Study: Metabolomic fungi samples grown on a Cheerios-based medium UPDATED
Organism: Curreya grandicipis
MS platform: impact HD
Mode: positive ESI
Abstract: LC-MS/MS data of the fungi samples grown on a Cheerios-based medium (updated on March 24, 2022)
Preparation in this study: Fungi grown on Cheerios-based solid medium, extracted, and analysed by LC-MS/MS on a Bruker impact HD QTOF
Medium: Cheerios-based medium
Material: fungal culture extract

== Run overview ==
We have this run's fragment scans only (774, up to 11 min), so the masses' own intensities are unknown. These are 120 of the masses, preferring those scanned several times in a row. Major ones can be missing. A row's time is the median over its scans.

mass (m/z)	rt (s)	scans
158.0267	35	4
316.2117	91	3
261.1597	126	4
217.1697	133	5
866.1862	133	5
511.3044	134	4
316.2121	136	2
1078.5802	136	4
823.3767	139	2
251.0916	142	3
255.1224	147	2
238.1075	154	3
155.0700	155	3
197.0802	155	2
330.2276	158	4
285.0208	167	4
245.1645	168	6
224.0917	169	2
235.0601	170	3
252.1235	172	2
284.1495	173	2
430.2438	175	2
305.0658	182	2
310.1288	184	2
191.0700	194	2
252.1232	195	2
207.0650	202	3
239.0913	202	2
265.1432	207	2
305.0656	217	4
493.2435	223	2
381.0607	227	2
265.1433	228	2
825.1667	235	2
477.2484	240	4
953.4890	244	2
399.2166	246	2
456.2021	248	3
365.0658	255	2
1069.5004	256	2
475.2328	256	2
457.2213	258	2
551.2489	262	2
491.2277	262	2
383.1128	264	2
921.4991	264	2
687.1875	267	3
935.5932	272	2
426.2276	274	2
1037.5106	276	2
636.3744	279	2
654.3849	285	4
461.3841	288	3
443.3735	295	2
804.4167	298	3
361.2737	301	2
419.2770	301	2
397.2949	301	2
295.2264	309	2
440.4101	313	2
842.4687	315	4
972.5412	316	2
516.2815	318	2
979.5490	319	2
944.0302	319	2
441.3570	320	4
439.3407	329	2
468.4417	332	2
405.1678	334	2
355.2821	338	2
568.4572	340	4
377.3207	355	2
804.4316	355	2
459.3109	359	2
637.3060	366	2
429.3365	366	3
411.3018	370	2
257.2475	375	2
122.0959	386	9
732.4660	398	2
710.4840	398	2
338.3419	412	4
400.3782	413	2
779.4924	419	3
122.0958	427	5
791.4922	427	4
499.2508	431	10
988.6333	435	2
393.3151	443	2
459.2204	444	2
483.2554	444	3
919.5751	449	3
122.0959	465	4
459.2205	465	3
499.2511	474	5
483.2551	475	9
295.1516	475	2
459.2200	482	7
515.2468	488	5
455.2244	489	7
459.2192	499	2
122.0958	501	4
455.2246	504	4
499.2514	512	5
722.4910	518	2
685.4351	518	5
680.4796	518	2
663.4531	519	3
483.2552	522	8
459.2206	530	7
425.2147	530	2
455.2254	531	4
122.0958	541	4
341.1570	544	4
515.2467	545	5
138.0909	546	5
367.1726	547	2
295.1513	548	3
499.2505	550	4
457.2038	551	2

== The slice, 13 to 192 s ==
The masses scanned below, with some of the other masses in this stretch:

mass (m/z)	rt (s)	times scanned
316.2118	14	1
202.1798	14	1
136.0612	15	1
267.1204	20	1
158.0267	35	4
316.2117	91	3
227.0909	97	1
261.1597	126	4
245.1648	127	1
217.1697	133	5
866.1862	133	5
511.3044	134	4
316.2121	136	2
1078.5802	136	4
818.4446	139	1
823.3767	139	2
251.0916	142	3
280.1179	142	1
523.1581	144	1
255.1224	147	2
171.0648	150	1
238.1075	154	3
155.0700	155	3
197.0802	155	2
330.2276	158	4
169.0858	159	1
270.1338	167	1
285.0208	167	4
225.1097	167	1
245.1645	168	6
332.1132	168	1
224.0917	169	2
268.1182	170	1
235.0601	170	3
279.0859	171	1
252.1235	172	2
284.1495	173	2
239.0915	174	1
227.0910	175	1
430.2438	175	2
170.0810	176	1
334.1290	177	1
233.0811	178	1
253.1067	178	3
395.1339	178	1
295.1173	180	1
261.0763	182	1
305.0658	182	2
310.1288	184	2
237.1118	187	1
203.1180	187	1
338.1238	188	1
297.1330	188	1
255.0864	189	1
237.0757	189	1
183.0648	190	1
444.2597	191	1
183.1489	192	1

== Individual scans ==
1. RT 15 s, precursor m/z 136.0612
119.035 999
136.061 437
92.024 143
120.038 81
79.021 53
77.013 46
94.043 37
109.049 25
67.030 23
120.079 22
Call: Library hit: Adenine; C5H5N5; [M+H]+; Nc1ncnc2[nH]cnc12.
Peaks:
- 92.024: C4H2N3+
- 119.035: C5H3N4+
- 136.061: C5H6N5+ precursor

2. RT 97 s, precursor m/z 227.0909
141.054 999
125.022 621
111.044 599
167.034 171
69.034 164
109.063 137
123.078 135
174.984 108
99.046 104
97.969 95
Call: Ion formula C11H15O5+; adduct and structure open.
Peaks:
- 69.034: C4H5O+
- 111.044: C6H7O2+
- 125.022: C6H5O3+
- 141.054: C7H9O3+

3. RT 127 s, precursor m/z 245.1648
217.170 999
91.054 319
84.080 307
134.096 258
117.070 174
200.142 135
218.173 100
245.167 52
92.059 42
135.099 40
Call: Ion formula C15H21N2O+; adduct and structure open. Class: Carboxylic acids and derivatives.
Peaks:
- 84.080: C5H10N+
- 91.054: C7H7+
- 117.070: C9H9+
- 134.096: C9H12N+
- 200.142: C14H18N+
- 217.170: C14H21N2+
- 245.167: C15H21N2O+ precursor

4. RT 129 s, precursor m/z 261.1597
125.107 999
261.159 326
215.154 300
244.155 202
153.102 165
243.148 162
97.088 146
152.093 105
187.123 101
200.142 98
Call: Likely formula C15H20N2O2 ([M+H]+, ion C15H21N2O2+).
Peaks:
- 125.107: C7H13N2+
- 152.093: C8H12N2O+•
- 153.102: C8H13N2O+
- 187.123: C12H15N2+
- 215.154: C14H19N2+
- 243.148: C15H19N2O+
- 261.159: C15H21N2O2+ precursor

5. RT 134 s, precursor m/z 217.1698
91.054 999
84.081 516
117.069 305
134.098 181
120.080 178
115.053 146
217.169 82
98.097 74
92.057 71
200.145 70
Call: Likely formula C14H20N2 ([M+H]+, ion C14H21N2+).
Peaks:
- 84.081: C5H10N+
- 91.054: C7H7+
- 98.097: C6H12N+
- 115.053: C9H7+
- 117.069: C9H9+
- 120.080: C8H10N+
- 217.169: C14H21N2+ precursor

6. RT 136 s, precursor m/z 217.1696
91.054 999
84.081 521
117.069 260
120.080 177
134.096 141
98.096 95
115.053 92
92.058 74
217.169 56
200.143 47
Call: Ion formula C14H21N2+; adduct and structure open.
Peaks:
- 84.081: C5H10N+
- 91.054: C7H7+
- 98.096: C6H12N+
- 115.053: C9H7+
- 117.069: C9H9+
- 120.080: C8H10N+
- 134.096: C9H12N+
- 200.143: C14H18N+
- 217.169: C14H21N2+ precursor

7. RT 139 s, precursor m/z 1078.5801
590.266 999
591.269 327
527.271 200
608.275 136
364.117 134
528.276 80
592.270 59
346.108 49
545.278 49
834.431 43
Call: Best ion formula, uncertain: C52H88NO22+. Some main peaks are unassigned, so the spectrum may be mixed.

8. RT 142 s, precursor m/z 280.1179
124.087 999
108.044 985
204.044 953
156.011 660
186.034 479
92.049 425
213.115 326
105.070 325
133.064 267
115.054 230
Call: By mass alone: 124.087 C6H10N3+, 115.054 C9H7+, 108.044 C6H6NO+, 92.049 C6H6N+.

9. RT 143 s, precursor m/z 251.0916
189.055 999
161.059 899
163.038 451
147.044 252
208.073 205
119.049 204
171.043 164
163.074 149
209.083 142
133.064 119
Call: Likely formula C13H14O5 ([M+H]+, ion C13H15O5+).
Peaks:
- 119.049: C8H7O+
- 133.064: C9H9O+
- 147.044: C9H7O2+
- 161.059: C10H9O2+
- 163.038: C9H7O3+
- 171.043: C11H7O2+
- 189.055: C11H9O3+
- 208.073: C11H12O4+•

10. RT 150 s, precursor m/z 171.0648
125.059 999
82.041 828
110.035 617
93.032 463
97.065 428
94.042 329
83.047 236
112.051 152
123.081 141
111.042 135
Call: Likely formula C8H10O4 ([M+H]+, ion C8H11O4+).
Possible structures for C8H10O4 [M+H]+ (probability):
- 0.46 Penicillic acid, C=C(C)C(=O)C(=CC(=O)O)OC
- 0.08 5-hydroxy-4-methoxy-5-prop-1-en-2-ylfuran-2-one, C=C(C)C1(O)OC(=O)C=C1OC
- 0.06 Aspersclerotiorone G, C=C(OC)C1(O)OC(=O)C=C1C
- 0.05 3-methoxy-6,6-dimethylpyran-2,5-dione, COC1=CC(=O)C(C)(C)OC1=O
- 0.35 not listed
Peaks:
- 93.032: C6H5O+
- 97.065: C6H9O+
- 110.035: C6H6O2+•
- 125.059: C7H9O2+

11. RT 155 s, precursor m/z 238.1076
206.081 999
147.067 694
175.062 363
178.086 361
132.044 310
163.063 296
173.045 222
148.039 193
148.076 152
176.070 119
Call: Likely formula C12H15NO4 ([M+H]+, ion C12H16NO4+).
Possible structures for C12H15NO4 [M+H]+ (probability):
- 0.09 COC(=O)C=Cc1cc(OC)c(OC)cc1N (in silico)
- 0.08 methyl N-[(E)-2-(3,4-dimethoxyphenyl)ethenyl]carbamate, COC(=O)NC=Cc1ccc(OC)c(OC)c1
- 0.83 not listed
Peaks:
- 132.044: C8H6NO+
- 147.067: C9H9NO+•
- 148.039: C8H6NO2+
- 163.063: C9H9NO2+•
- 175.062: C10H9NO2+•
- 176.070: C10H10NO2+
- 178.086: C10H12NO2+
- 206.081: C11H12NO3+

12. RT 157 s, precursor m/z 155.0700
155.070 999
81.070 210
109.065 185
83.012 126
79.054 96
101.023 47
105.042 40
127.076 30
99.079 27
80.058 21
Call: Likely formula C8H10O3 ([M+H]+, ion C8H11O3+). Class: Pyrans.
Peaks:
- 79.054: C6H7+
- 81.070: C6H9+
- 83.012: C4H3O2+
- 99.079: C6H11O+
- 101.023: C4H5O3+
- 109.065: C7H9O+
- 127.076: C7H11O2+
- 155.070: C8H11O3+ precursor

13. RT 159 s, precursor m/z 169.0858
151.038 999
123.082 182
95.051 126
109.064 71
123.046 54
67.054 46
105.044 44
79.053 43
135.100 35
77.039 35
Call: Likely formula C9H12O3 ([M+H]+, ion C9H13O3+). Some main peaks are unassigned, so the spectrum may be mixed.

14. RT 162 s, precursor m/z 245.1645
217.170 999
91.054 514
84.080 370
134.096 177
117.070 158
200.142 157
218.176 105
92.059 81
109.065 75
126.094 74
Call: Likely formula C15H20N2O ([M+H]+, ion C15H21N2O+). Class: Carboxylic acids and derivatives.
Possible structures for C15H20N2O [M+H]+ (probability):
- 0.35 Verruculotoxin, OC1=NC(Cc2ccccc2)CN2CCCCC12
- 0.65 not listed
Peaks:
- 84.080: C5H10N+
- 91.054: C7H7+
- 109.065: C7H9O+
- 117.070: C9H9+
- 134.096: C9H12N+
- 200.142: C14H18N+
- 217.170: C14H21N2+

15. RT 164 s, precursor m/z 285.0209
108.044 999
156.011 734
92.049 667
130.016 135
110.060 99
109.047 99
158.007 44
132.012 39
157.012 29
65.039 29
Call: [M+H]+ of Sulfachloropyridazine (C10H9ClN4O2S); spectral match. Nc1ccc(S(=O)(=O)Nc2ccc(Cl)nn2)cc1. (Benzene and substituted derivatives).
Peaks:
- 65.039: C5H5+
- 92.049: C6H6N+
- 108.044: C6H6NO+
- 110.060: C6H8NO+
- 130.016: C4H5ClN3+
- 156.011: C6H6NO2S+

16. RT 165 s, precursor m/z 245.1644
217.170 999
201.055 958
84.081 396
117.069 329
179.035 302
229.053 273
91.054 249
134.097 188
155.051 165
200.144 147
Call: Tentatively Verruculotoxin, OC1=NC(Cc2ccccc2)CN2CCCCC12 (C15H20N2O, [M+H]+).
Possible structures for C15H20N2O [M+H]+ (probability):
- 0.52 Verruculotoxin, OC1=NC(Cc2ccccc2)CN2CCCCC12
- 0.48 not listed
Peaks:
- 84.081: C5H10N+
- 91.054: C7H7+
- 117.069: C9H9+
- 134.097: C9H12N+
- 217.170: C14H21N2+

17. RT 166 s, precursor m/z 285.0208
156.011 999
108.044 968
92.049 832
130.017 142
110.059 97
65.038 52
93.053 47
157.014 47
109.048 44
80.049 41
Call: [M+H]+ of Sulfachloropyridazine (C10H9ClN4O2S); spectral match. Nc1ccc(S(=O)(=O)Nc2ccc(Cl)nn2)cc1. Compound class: Benzenoids / Benzene and substituted derivatives.
Peaks:
- 65.038: C5H5+
- 80.049: C5H6N+
- 92.049: C6H6N+
- 108.044: C6H6NO+
- 110.059: C6H8NO+
- 130.017: C4H5ClN3+
- 156.011: C6H6NO2S+

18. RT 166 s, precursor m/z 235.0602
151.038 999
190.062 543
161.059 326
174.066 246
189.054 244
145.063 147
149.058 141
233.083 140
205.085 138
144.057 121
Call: Ion formula C12H11O5+; adduct and structure open.
Possible structures for C12H10O5 [M+H]+ (probability):
- 0.14 COc1ccc2c(CC(=O)O)cc(=O)oc2c1
- 0.05 Armillarisin A, CC(=O)c1cc2c(CO)cc(O)cc2oc1=O
- 0.81 not listed
Peaks:
- 144.057: C10H8O+•
- 149.058: C9H9O2+
- 151.038: C8H7O3+
- 161.059: C10H9O2+
- 174.066: C11H10O2+•
- 189.054: C11H9O3+
- 190.062: C11H10O3+•

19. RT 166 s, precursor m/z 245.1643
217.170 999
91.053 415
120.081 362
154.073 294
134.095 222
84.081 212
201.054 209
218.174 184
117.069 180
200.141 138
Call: Likely formula C15H20N2O ([M+H]+, ion C15H21N2O+). Class: Carboxylic acids and derivatives.
Possible structures for C15H20N2O [M+H]+ (probability):
- 0.34 Verruculotoxin, OC1=NC(Cc2ccccc2)CN2CCCCC12
- 0.66 not listed
Peaks:
- 84.081: C5H10N+
- 117.069: C9H9+
- 120.081: C8H10N+
- 134.095: C9H12N+
- 217.170: C14H21N2+

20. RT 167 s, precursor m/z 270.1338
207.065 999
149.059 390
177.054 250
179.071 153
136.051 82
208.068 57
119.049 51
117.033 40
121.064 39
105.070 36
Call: Best ion formula, uncertain: C13H20NO5+.
Peaks:
- 119.049: C8H7O+
- 149.059: C9H9O2+
- 177.054: C10H9O3+
- 207.065: C11H11O4+

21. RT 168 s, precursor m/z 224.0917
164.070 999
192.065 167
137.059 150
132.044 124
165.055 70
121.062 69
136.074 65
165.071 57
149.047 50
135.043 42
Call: Likely formula C11H13NO4 ([M+H]+, ion C11H14NO4+).
Peaks:
- 132.044: C8H6NO+
- 135.043: C8H7O2+
- 136.074: C8H10NO+
- 137.059: C8H9O2+
- 164.070: C9H10NO2+
- 165.055: C9H9O3+
- 192.065: C10H10NO3+

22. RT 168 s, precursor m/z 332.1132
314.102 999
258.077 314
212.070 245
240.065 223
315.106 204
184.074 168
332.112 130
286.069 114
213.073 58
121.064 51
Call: Best ion formula, uncertain: C17H18NO6+.
Peaks:
- 121.064: C8H9O+
- 212.070: C13H10NO2+
- 240.065: C14H10NO3+
- 286.069: C15H12NO5+
- 314.102: C17H16NO5+
- 332.112: C17H18NO6+ precursor

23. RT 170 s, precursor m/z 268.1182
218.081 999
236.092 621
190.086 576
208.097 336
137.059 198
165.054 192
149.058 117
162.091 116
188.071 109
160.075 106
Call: Likely formula C13H17NO5 ([M+H]+, ion C13H18NO5+).
Peaks:
- 137.059: C8H9O2+
- 149.058: C9H9O2+
- 160.075: C10H10NO+
- 162.091: C10H12NO+
- 165.054: C9H9O3+
- 188.071: C11H10NO2+
- 190.086: C11H12NO2+
- 218.081: C12H12NO3+

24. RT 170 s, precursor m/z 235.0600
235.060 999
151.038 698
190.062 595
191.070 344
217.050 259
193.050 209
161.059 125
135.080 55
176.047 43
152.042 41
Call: Likely formula C12H10O5 ([M+H]+, ion C12H11O5+).
Possible structures for C12H10O5 [M+H]+ (probability):
- 0.09 Cc1cc(O)cc2oc(CC(=O)O)cc(=O)c12 (in silico)
- 0.05 2-(5-hydroxy-7-methyl-2-oxochromen-4-yl)acetic acid, Cc1cc(O)c2c(CC(=O)O)cc(=O)oc2c1
- 0.03 COc1ccc2c(CC(=O)O)cc(=O)oc2c1
- 0.83 not listed
Peaks:
- 135.080: C9H11O+
- 151.038: C8H7O3+
- 161.059: C10H9O2+
- 190.062: C11H10O3+•
- 191.070: C11H11O3+
- 193.050: C10H9O4+
- 217.050: C12H9O4+
- 235.060: C12H11O5+ precursor

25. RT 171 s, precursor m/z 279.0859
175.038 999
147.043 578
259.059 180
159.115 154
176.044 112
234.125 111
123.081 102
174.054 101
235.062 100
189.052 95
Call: Ion formula C14H15O6+; adduct and structure open.
Peaks:
- 147.043: C9H7O2+
- 175.038: C10H7O3+

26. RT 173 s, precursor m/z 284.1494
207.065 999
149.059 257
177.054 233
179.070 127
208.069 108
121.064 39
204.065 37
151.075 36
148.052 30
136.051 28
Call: Best ion formula, uncertain: C14H22NO5+.
Peaks:
- 149.059: C9H9O2+
- 179.070: C10H11O3+
- 207.065: C11H11O4+

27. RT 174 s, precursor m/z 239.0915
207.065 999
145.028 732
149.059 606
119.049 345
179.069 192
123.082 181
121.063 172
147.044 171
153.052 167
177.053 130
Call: Likely formula C12H14O5 ([M+H]+, ion C12H15O5+).
Peaks:
- 119.049: C8H7O+
- 145.028: C9H5O2+
- 147.044: C9H7O2+
- 149.059: C9H9O2+
- 179.069: C10H11O3+
- 207.065: C11H11O4+

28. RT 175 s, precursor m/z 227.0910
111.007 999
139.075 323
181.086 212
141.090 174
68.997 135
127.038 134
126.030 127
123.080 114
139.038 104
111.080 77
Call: Likely formula C11H14O5 ([M+H]+, ion C11H15O5+).
Peaks:
- 68.997: C3HO2+
- 111.007: C5H3O3+
- 111.080: C7H11O+
- 126.030: C6H6O3+•
- 127.038: C6H7O3+
- 139.038: C7H7O3+
- 139.075: C8H11O2+
- 141.090: C8H13O2+
- 181.086: C10H13O3+

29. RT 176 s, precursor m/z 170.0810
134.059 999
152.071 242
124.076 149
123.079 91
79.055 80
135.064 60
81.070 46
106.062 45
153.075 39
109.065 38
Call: Best ion formula, uncertain: C8H12NO3+. Possibly formed in the source.
Peaks:
- 81.070: C6H9+
- 124.076: C7H10NO+
- 134.059: C8H8NO+
- 152.071: C8H10NO2+

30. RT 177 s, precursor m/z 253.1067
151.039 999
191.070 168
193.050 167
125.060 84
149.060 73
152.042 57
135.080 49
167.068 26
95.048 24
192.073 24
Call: Likely formula C13H16O5 ([M+H]+, ion C13H17O5+). Class: Organooxygen compounds.
Peaks:
- 125.060: C7H9O2+
- 135.080: C9H11O+
- 151.039: C8H7O3+
- 191.070: C11H11O3+
- 193.050: C10H9O4+

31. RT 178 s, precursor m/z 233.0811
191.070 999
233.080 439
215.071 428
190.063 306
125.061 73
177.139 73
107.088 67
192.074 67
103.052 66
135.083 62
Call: Likely formula C13H12O4 ([M+H]+, ion C13H13O4+). This scan alone may not settle the call.
Possible structures for C13H12O4 [M+H]+ (probability):
- 0.20 Aloesone, CC(=O)Cc1cc(=O)c2c(C)cc(O)cc2o1
- 0.06 2-acetonyl-5-hydroxy-7-methyl chromone, CC(=O)Cc1cc(=O)c2c(O)cc(C)cc2o1
- 0.74 not listed
Peaks:
- 191.070: C11H11O3+
- 233.080: C13H13O4+ precursor

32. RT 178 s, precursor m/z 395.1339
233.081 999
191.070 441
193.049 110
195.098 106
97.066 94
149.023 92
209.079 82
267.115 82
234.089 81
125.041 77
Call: Mass differences fit C6H10O5 to 233.081.

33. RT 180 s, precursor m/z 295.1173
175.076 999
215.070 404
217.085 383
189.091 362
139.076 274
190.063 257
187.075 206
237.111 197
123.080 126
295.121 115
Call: Ion formula C15H19O6+; adduct and structure open.
Peaks:
- 175.076: C11H11O2+
- 187.075: C12H11O2+
- 189.091: C12H13O2+
- 190.063: C11H10O3+•
- 215.070: C13H11O3+
- 217.085: C13H13O3+
- 237.111: C13H17O4+

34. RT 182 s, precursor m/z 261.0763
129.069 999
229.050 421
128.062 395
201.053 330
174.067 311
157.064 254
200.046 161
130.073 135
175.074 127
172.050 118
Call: Ion formula C14H13O5+; adduct and structure open.
Possible structures (probability):
- 0.07 O=C(O)COc1ccc2c3c(c(=O)oc2c1)CCC3 as [M+H]+
- 0.04 methyl 3-(2,4-dihydroxy-5-oxo-3-phenylfuran-2-yl)propanoate, COC(=O)CCC1(O)OC(=O)C(O)=C1c1ccccc1 as [M+H-H2O]+
- 0.04 Cc1oc(C)c(-c2ccc3c(c2)OCO3)c1C(=O)O as [M+H]+
- 0.85 not listed
Peaks:
- 128.062: C10H8+•
- 129.069: C10H9+
- 157.064: C11H9O+
- 174.067: C11H10O2+•
- 175.074: C11H11O2+
- 200.046: C12H8O3+•
- 201.053: C12H9O3+

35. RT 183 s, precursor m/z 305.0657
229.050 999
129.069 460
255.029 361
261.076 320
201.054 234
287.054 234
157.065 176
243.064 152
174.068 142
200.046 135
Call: Likely formula C15H12O7 ([M+H]+, ion C15H13O7+).
Peaks:
- 129.069: C10H9+
- 157.065: C11H9O+
- 174.068: C11H10O2+•
- 200.046: C12H8O3+•
- 201.054: C12H9O3+
- 229.050: C13H9O4+
- 243.064: C14H11O4+
- 261.076: C14H13O5+
- 287.054: C15H11O6+

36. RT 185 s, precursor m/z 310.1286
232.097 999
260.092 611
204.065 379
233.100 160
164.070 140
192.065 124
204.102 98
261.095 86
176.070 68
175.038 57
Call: Likely formula C15H19NO6 ([M+H]+, ion C15H20NO6+).
Peaks:
- 164.070: C9H10NO2+
- 175.038: C10H7O3+
- 176.070: C10H10NO2+
- 192.065: C10H10NO3+
- 204.065: C11H10NO3+
- 204.102: C12H14NO2+
- 232.097: C13H14NO3+
- 260.092: C14H14NO4+

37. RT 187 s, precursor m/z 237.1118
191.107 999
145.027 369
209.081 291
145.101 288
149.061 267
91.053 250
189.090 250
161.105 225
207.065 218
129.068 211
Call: Ion formula C13H17O4+; adduct and structure open.
Possible structures for C13H16O4 [M+H]+ (probability):
- 0.07 CC1(C)CCC(=O)C2=C1C(=O)C(CC(=O)O)C2
- 0.05 Cc1oc2c(c1CC(=O)O)C(=O)CC(C)(C)C2
- 0.04 CC(C(=O)O)C1=C2CCC(=O)C2(C)CCC1=O
- 0.84 not listed
Peaks:
- 91.053: C7H7+
- 145.101: C11H13+
- 189.090: C12H13O2+
- 207.065: C11H11O4+
- 209.081: C11H13O4+

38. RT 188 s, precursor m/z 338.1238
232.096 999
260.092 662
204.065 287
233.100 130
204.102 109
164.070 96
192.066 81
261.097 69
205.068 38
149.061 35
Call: Ion formula C16H20NO7+; adduct and structure open.
Peaks:
- 164.070: C9H10NO2+
- 204.065: C11H10NO3+
- 204.102: C12H14NO2+
- 232.096: C13H14NO3+

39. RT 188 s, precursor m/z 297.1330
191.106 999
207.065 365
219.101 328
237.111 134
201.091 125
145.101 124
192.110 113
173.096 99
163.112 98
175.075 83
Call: Likely formula C15H20O6 ([M+H]+, ion C15H21O6+).
Peaks:
- 145.101: C11H13+
- 163.112: C11H15O+
- 173.096: C12H13O+
- 175.075: C11H11O2+
- 191.106: C12H15O2+
- 201.091: C13H13O2+
- 207.065: C11H11O4+
- 219.101: C13H15O3+
- 237.111: C13H17O4+

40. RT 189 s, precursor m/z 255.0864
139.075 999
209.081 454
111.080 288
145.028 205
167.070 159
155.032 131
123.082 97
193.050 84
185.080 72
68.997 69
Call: Likely formula C12H14O6 ([M+H]+, ion C12H15O6+).
Possible structures for C12H14O6 [M+H]+ (probability):
- 0.05 CC1(C)OC2=CC(=O)C3(C)OC3C23OC(O)C1O3
- 0.05 3-[2-(2,5-dioxooxolan-3-yl)ethyl]-4-ethyloxolane-2,5-dione, CCC1C(=O)OC(=O)C1CCC1CC(=O)OC1=O
- 0.03 CC1C(=O)OC(=O)C1CCC1C(=O)OC(=O)C1C
- 0.87 not listed
Peaks:
- 68.997: C3HO2+
- 111.080: C7H11O+
- 139.075: C8H11O2+
- 145.028: C9H5O2+
- 167.070: C9H11O3+
- 185.080: C9H13O4+
- 209.081: C11H13O4+

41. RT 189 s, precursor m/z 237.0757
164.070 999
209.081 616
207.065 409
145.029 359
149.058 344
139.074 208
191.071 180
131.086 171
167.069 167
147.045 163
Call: Comes out with scan 40, and together they fit one molecule, C12H14O6, as [M+H]+ there and [M+H-H2O]+ here. The ion is then C12H13O5+.

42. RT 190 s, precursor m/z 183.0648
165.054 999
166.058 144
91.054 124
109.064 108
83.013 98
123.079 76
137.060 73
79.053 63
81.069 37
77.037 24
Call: Likely formula C9H10O4 ([M+H]+, ion C9H11O4+).
Possible structures for C9H10O4 [M+H]+ (probability):
- 0.14 b-Orcinolcarboxylic acid, Cc1cc(O)c(C)c(O)c1C(=O)O
- 0.86 not listed
Peaks:
- 79.053: C6H7+
- 83.013: C4H3O2+
- 91.054: C7H7+
- 109.064: C7H9O+
- 137.060: C8H9O2+
- 165.054: C9H9O3+

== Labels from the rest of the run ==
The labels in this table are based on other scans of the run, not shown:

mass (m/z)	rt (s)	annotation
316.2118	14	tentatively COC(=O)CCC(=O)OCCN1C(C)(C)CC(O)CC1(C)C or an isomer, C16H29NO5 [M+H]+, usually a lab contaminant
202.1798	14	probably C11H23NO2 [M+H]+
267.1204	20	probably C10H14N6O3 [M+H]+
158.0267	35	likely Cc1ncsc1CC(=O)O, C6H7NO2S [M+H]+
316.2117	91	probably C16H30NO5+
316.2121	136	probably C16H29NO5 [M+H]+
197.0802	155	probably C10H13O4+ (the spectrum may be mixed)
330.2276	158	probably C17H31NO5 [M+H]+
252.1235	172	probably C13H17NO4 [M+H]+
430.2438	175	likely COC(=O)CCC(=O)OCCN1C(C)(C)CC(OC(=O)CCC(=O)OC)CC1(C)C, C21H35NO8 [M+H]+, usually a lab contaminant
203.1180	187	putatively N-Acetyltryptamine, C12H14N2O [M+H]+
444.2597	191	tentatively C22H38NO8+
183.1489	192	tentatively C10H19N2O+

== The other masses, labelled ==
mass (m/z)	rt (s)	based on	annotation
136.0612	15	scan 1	putatively Adenine, C5H5N5 [M+H]+
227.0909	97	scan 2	C11H15O5+
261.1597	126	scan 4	probably C15H20N2O2 [M+H]+
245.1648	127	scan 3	C15H21N2O+
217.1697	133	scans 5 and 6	probably C14H20N2 [M+H]+
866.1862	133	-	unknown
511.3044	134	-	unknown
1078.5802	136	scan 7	tentatively C52H88NO22+ (the spectrum may be mixed)
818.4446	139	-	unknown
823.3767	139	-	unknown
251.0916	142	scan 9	probably C13H14O5 [M+H]+
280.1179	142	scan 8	unknown
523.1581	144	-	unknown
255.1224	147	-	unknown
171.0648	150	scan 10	probably C8H10O4 [M+H]+
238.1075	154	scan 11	probably C12H15NO4 [M+H]+
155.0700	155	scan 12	probably C8H10O3 [M+H]+
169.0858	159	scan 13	probably C9H12O3 [M+H]+ (the spectrum may be mixed)
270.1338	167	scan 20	tentatively C13H20NO5+
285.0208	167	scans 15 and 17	putatively Sulfachloropyridazine, C10H9ClN4O2S [M+H]+, often an added standard
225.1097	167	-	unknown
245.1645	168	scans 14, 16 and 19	tentatively Verruculotoxin, C15H20N2O [M+H]+
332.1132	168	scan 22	tentatively C17H18NO6+
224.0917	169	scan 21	probably C11H13NO4 [M+H]+
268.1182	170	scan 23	probably C13H17NO5 [M+H]+
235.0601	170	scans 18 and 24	probably C12H10O5 [M+H]+
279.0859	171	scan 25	C14H15O6+
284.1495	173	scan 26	tentatively C14H22NO5+
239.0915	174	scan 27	probably C12H14O5 [M+H]+
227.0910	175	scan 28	probably C11H14O5 [M+H]+
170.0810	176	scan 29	tentatively C8H12NO3+
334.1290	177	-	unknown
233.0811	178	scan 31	probably C13H12O4 [M+H]+
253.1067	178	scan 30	probably C13H16O5 [M+H]+
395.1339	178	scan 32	unknown
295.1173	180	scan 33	C15H19O6+
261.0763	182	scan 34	C14H13O5+
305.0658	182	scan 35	probably C15H12O7 [M+H]+
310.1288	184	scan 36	probably C15H19NO6 [M+H]+
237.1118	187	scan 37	C13H17O4+
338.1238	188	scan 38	C16H20NO7+
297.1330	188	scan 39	probably C15H20O6 [M+H]+
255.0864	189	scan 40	probably C12H14O6 [M+H]+
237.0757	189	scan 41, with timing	probably [M+H-H2O]+ of the molecule that gives 255.0864 (C12H14O6)
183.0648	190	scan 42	probably C9H10O4 [M+H]+

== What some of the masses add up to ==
- At 189 s, 2 masses probably come from one molecule, C12H14O6: 255.0864 [M+H]+ and 237.0757 [M+H-H2O]+.